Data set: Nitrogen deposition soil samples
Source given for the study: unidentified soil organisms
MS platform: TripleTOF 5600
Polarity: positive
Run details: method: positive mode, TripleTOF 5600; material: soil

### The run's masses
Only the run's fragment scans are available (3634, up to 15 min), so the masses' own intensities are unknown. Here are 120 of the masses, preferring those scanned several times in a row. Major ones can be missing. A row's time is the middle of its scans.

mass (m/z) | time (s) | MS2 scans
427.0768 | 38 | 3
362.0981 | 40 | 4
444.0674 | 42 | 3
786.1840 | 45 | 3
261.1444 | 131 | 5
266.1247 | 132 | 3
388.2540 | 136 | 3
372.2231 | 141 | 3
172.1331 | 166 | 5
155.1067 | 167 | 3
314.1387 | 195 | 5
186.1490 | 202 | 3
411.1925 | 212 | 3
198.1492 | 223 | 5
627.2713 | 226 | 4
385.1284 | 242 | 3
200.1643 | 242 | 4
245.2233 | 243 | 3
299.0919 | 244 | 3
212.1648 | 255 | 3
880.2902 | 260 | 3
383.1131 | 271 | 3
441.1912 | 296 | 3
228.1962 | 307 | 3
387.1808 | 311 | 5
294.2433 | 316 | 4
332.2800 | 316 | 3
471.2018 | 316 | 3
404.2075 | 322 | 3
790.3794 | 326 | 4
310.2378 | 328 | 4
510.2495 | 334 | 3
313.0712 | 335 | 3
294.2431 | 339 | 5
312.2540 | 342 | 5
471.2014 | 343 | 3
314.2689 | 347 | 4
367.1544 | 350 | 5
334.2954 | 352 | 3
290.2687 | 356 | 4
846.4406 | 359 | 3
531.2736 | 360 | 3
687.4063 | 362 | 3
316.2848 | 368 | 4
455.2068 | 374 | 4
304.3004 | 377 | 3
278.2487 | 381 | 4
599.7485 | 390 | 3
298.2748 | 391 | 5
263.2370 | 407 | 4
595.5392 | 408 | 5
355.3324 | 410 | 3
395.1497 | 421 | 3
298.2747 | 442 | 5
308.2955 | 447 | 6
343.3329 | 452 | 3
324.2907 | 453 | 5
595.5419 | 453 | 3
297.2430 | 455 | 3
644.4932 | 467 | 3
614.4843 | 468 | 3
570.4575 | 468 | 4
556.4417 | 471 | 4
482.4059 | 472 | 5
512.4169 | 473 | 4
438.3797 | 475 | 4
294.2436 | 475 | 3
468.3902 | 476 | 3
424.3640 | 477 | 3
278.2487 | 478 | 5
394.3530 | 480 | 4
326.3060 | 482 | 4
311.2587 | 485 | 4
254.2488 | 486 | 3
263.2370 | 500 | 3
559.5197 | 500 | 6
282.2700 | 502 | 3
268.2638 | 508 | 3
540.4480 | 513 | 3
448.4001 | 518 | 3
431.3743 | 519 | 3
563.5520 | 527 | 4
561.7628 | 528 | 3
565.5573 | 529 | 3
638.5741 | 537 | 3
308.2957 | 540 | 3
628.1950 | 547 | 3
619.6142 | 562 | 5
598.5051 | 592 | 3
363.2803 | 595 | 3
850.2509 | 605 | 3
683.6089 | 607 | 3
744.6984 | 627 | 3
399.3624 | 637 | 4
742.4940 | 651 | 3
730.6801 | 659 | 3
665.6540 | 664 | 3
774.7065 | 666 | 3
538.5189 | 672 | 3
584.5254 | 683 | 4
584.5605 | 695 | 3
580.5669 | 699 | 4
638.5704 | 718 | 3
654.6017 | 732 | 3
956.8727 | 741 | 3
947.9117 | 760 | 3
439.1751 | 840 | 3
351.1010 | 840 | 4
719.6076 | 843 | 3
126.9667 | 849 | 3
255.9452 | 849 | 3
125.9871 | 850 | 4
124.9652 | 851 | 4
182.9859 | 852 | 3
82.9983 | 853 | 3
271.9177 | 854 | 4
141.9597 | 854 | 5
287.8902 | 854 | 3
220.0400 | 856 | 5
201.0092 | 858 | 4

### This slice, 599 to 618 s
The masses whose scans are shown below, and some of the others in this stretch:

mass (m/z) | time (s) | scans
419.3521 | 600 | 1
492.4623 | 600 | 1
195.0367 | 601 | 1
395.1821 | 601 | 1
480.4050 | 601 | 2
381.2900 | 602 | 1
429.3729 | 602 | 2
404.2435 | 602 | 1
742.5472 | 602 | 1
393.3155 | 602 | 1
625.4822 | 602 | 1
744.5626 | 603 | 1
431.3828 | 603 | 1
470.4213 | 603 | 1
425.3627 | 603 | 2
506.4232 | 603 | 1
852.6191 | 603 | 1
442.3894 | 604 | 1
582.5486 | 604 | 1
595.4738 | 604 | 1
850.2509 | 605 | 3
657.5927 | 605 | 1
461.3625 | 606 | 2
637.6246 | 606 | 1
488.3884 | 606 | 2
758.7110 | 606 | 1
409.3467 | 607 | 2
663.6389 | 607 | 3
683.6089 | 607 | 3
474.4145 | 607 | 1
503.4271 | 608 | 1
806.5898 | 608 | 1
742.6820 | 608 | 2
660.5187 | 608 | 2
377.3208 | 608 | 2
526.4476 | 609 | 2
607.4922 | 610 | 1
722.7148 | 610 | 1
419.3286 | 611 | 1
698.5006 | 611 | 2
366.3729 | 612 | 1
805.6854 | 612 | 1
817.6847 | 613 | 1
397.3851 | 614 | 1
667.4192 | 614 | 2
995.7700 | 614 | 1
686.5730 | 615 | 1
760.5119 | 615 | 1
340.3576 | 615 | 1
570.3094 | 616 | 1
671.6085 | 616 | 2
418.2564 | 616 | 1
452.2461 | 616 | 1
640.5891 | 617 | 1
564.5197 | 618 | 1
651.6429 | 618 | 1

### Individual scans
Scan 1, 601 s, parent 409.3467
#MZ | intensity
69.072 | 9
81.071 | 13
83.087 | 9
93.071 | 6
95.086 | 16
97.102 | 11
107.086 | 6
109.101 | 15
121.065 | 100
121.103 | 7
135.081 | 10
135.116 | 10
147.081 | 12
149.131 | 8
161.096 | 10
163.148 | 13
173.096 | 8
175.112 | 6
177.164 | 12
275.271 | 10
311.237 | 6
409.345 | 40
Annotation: Likely formula C29H44O ([M+H]+, ion C29H45O+). Likely class: Steroids and steroid derivatives.
Peaks:
409.345 = C29H45O+ (precursor)
311.237 = C22H31O+
177.164 = C13H21+
175.112 = C12H15O+
173.096 = C12H13O+
163.148 = C12H19+
161.096 = C11H13O+
147.081 = C10H11O+
135.116 = C10H15+
135.081 = C9H11O+
121.103 = C9H13+
121.065 = C8H9O+
109.101 = C8H13+
107.086 = C8H11+
97.102 = C7H13+
95.086 = C7H11+
93.071 = C7H9+
83.087 = C6H11+
81.071 = C6H9+
Possible structures for C29H44O [M+H]+ (probability):
C=C(C)C(CC)CCC(C)C1CCC2C3CCC4=CC(=O)C=CC4(C)C3CCC12C (in silico) (14%)
not listed (86%)

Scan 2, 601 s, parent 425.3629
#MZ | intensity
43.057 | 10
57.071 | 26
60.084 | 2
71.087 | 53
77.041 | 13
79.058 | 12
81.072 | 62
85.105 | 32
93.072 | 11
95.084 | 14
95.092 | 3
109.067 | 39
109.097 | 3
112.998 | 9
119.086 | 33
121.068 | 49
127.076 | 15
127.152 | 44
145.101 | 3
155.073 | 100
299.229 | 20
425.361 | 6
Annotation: Composition C26H49O4+; not identified further.

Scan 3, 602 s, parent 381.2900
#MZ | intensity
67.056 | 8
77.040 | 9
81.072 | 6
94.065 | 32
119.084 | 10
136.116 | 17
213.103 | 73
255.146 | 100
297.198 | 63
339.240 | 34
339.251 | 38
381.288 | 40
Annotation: Composition C25H37N2O+; not identified further.

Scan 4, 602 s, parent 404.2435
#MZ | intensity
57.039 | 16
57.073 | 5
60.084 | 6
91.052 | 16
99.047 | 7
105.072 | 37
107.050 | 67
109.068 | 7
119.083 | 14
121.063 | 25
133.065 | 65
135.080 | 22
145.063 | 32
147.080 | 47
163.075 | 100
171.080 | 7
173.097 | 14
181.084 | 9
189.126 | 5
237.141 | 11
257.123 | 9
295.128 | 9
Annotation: Composition C23H34NO5+; not identified further.
Peaks:
173.097 = C12H13O+
171.080 = C12H11O+
163.075 = C10H11O2+
147.080 = C10H11O+
135.080 = C9H11O+
133.065 = C9H9O+
107.050 = C7H7O+
105.072 = C8H9+

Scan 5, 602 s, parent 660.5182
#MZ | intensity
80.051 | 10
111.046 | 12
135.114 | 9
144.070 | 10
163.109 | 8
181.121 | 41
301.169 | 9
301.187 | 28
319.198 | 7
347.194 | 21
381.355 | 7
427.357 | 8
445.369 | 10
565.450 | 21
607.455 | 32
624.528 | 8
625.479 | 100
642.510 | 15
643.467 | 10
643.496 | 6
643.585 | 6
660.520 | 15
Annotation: Best ion formula, uncertain: C40H70NO6+.
Peaks:
660.520 = C40H70NO6+ (precursor)
643.496 = C40H67O6+
642.510 = C40H68NO5+
625.479 = C40H65O5+
565.450 = C34H61O6+
445.369 = C29H49O3+
427.357 = C29H47O2+
381.355 = C28H45+
181.121 = C11H17O2+
111.046 = C6H7O2+
80.051 = C5H6N+

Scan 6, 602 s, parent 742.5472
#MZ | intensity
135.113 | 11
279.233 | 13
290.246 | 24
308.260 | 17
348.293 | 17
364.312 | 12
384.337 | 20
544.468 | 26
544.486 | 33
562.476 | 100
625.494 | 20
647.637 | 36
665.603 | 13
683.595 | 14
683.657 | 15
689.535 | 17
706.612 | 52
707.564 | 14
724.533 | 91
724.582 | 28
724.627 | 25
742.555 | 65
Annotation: A weak lead: HexCer 35:3;O4, C41H75NO10, [M+H]+.
Peaks:
742.555 = C41H76NO10+ (precursor)
724.533 = C41H74NO9+
625.494 = C33H69O10+
544.486 = C39H62N+
348.293 = C22H38NO2+
308.260 = C19H34NO2+
279.233 = C18H31O2+

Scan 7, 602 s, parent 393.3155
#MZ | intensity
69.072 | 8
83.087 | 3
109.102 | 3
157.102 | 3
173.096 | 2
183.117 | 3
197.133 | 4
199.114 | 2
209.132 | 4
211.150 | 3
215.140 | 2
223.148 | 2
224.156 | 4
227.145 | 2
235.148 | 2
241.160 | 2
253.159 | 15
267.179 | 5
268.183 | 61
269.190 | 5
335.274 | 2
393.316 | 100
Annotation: [M+H]+ of C28H40O; best candidate, uncertain: Ergosta-4,6,8(14),22-tetraen-3-one, CC(C)C(C)C=CC(C)C1CCC2=C3C=CC4=CC(=O)CCC4(C)C3CCC21C.
Peaks:
393.316 = C28H41O+ (precursor)
269.190 = C19H25O+
253.159 = C18H21O+
211.150 = C16H19+
209.132 = C16H17+
197.133 = C15H17+
183.117 = C14H15+
157.102 = C12H13+
109.102 = C8H13+
83.087 = C6H11+
Possible structures for C28H40O [M+H]+ (probability):
Ergosta-4,6,8(14),22-tetraen-3-one, CC(C)C(C)C=CC(C)C1CCC2=C3C=CC4=CC(=O)CCC4(C)C3CCC21C (66%)
not listed (34%)

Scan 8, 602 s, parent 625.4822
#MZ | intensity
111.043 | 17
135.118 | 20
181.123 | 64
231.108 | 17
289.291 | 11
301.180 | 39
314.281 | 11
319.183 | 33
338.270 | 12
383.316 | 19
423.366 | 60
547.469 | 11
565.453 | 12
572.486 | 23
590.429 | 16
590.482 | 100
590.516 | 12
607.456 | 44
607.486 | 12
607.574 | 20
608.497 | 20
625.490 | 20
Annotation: Low-mass fragments fit 135.118 C10H15+.

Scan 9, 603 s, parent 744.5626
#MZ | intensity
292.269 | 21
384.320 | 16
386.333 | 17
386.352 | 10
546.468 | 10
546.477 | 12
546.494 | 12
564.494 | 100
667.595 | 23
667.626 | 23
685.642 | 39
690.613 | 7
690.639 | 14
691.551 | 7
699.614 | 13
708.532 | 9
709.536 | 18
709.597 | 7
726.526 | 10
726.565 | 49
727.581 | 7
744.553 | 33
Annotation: Likely formula C41H77NO10 ([M+H]+, ion C41H78NO10+).

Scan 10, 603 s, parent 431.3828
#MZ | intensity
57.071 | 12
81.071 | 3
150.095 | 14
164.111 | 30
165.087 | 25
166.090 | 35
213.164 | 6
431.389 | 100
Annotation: Low-mass fragments fit 81.071 C6H9+, 57.071 C4H9+.

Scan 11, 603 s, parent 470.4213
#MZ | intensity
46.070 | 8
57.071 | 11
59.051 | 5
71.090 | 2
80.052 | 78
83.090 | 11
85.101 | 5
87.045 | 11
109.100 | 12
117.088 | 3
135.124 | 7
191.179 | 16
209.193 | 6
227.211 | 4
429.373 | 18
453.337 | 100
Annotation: Best ion formula, uncertain: C28H56NO4+. A better scan would help confirm this.

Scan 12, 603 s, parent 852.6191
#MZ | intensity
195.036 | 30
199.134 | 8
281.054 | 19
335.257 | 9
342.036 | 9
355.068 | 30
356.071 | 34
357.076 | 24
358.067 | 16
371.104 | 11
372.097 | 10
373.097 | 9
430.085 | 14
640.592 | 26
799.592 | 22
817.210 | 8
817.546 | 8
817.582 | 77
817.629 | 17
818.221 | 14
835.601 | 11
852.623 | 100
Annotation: Mass differences fit H2O + NH3 to 817.582.

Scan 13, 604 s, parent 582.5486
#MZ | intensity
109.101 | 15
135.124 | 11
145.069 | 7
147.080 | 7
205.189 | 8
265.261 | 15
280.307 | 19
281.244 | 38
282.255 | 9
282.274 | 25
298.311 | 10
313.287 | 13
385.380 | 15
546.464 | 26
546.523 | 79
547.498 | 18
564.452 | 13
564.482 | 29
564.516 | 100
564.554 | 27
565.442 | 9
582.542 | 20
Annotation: Best ion formula, uncertain: C36H72NO4+.

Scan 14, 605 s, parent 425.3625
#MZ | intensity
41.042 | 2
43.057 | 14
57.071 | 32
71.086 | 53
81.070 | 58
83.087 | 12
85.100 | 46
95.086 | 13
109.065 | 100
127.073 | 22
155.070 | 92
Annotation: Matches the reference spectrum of DINCH. Formula C26H48O4, ion [M+H]+, structure CC(C)CCCCCCOC(=O)C1CCCCC1C(=O)OCCCCCCC(C)C.
Peaks:
155.070 = C8H11O3+
109.065 = C7H9O+
85.100 = C6H13+ from *CCCC(C)C
81.070 = C6H9+
71.086 = C5H11+ from *CCC(C)C
57.071 = C4H9+ from *CC(C)C

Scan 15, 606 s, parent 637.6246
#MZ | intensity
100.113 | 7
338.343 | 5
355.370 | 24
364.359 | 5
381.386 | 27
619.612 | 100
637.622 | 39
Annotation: Composition C40H81N2O3+; not identified further. Likely class: Fatty Acyls.
Peaks:
637.622 = C40H81N2O3+ (precursor)
619.612 = C40H79N2O2+
381.386 = C24H49N2O+
364.359 = C24H46NO+
355.370 = C22H47N2O+
338.343 = C22H44NO+
100.113 = C6H14N+

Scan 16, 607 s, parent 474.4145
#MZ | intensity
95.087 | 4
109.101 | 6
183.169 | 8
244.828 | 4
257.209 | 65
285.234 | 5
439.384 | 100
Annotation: DG 12:0_12:0, C27H52O5, [M+NH4]+; diacylglycerol by its class-specific fragments.
Peaks:
257.209 = C15H29O3+
109.101 = C8H13+
95.087 = C7H11+

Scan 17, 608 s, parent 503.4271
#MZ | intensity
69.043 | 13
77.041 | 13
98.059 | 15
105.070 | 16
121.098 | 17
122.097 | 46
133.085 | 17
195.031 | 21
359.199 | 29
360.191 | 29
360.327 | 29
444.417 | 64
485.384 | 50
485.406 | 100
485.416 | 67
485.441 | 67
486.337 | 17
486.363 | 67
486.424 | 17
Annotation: Mass differences fit H2O to 485.416. Low-mass fragments fit 122.097 C8H12N+.

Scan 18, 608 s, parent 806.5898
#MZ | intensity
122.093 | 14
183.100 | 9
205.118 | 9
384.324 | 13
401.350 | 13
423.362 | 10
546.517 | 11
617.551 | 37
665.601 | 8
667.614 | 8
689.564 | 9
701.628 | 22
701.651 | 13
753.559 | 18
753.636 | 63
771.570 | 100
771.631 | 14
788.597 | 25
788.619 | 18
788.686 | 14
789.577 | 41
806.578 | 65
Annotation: [M+NH4]+ of PG 37:2, C43H81O10P (rule-based lipid annotation).
Peaks:
753.559 = C40H82O10P+
701.628 = C42H85O7+
665.601 = C42H82O3P+
617.551 = C40H73O4+
183.100 = C10H15O3+

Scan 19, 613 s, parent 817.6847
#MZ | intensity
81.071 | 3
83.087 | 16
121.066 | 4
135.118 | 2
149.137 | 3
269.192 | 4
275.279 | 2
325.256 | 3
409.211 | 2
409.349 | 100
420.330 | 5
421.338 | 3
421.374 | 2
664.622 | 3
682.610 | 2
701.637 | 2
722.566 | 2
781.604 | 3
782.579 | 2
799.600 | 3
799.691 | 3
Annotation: Composition C58H89O2+; not identified further. Likely class: Steroids and steroid derivatives.
Peaks:
409.349 = C29H45O+
121.066 = C8H9O+
83.087 = C6H11+

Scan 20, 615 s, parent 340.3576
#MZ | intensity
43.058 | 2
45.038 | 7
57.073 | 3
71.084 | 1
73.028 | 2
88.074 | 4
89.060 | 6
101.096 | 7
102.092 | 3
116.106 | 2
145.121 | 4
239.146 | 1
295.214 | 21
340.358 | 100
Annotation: Best ion formula, uncertain: C22H46NO+. This spectrum alone may not be enough to confirm it.

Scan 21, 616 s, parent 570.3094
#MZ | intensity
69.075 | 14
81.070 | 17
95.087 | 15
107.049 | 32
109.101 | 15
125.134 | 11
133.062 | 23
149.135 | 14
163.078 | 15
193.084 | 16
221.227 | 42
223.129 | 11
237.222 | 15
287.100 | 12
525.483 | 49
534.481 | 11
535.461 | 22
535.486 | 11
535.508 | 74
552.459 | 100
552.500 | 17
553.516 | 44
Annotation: Low-mass fragments fit 125.134 C9H17+, 95.087 C7H11+.

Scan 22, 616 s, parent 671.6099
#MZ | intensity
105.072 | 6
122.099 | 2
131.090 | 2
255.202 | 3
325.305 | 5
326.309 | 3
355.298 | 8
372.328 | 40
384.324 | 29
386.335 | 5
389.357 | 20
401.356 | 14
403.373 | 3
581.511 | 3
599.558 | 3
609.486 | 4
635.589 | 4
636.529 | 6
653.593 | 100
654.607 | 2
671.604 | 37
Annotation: Candidate ion formulas, none certain: C43H79N2O3+ 0.72. If right, neutral C43H78N2O3, [M+H]+. Under C43H79N2O3+: assigned ions: 653.593 C43H77N2O2+, 401.356 C26H45N2O+, 389.357 C25H45N2O+, 384.324 C26H42NO+, 372.328 C25H42NO+.

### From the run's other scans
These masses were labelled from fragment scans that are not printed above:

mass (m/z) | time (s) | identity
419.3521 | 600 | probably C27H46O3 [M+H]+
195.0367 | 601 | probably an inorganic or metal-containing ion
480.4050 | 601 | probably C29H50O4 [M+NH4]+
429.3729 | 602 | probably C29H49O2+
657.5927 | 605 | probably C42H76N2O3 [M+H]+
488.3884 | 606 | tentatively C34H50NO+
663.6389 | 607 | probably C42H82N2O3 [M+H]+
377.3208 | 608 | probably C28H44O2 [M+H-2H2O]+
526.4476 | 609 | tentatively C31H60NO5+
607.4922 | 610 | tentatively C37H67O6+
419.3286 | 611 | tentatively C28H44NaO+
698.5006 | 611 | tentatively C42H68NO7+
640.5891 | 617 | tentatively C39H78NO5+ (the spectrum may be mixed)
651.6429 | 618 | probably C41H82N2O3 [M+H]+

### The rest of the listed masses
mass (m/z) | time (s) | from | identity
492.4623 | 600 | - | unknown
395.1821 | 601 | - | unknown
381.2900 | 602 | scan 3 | probably C25H37N2O+
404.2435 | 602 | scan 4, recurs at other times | C23H34NO5+ (perhaps background, or a peak's tail)
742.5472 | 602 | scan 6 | tentatively HexCer 35:3;O4, C41H75NO10 [M+H]+
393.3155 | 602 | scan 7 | tentatively Ergosta-4,6,8(14),22-tetraen-3-one, C28H40O [M+H]+
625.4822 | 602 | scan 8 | unknown
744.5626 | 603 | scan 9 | probably C41H77NO10 [M+H]+
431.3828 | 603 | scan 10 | unknown
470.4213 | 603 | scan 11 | tentatively C28H56NO4+
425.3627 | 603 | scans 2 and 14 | putatively DINCH, C26H48O4 [M+H]+, usually a lab contaminant
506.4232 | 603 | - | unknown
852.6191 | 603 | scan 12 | unknown
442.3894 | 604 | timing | probably [M+NH4]+ of the molecule that gives 425.3627 (putatively DINCH), usually a lab contaminant
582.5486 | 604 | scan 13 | tentatively C36H72NO4+
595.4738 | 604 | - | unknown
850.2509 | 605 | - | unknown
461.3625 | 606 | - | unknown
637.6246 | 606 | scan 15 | C40H81N2O3+
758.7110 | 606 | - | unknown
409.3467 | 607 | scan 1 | probably C29H44O [M+H]+
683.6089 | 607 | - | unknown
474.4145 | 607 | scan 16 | DG 12:0_12:0, C27H52O5 [M+NH4]+
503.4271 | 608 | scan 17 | unknown
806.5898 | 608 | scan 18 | PG 37:2 or its isomer BMP, C43H81O10P [M+NH4]+
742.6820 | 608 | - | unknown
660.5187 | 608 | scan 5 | tentatively C40H70NO6+
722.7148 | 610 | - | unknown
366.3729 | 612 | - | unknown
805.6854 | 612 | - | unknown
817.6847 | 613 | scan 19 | C58H89O2+
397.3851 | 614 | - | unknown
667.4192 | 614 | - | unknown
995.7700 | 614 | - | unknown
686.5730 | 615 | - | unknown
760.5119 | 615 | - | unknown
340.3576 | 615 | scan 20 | tentatively C22H46NO+
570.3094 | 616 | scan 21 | unknown
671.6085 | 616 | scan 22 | unknown
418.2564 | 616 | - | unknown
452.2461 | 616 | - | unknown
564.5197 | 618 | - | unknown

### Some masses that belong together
- At 603 s, 2 masses probably come from one molecule, putatively DINCH (C26H48O4), usually a lab contaminant: 425.3627 [M+H]+ and 442.3894 [M+NH4]+.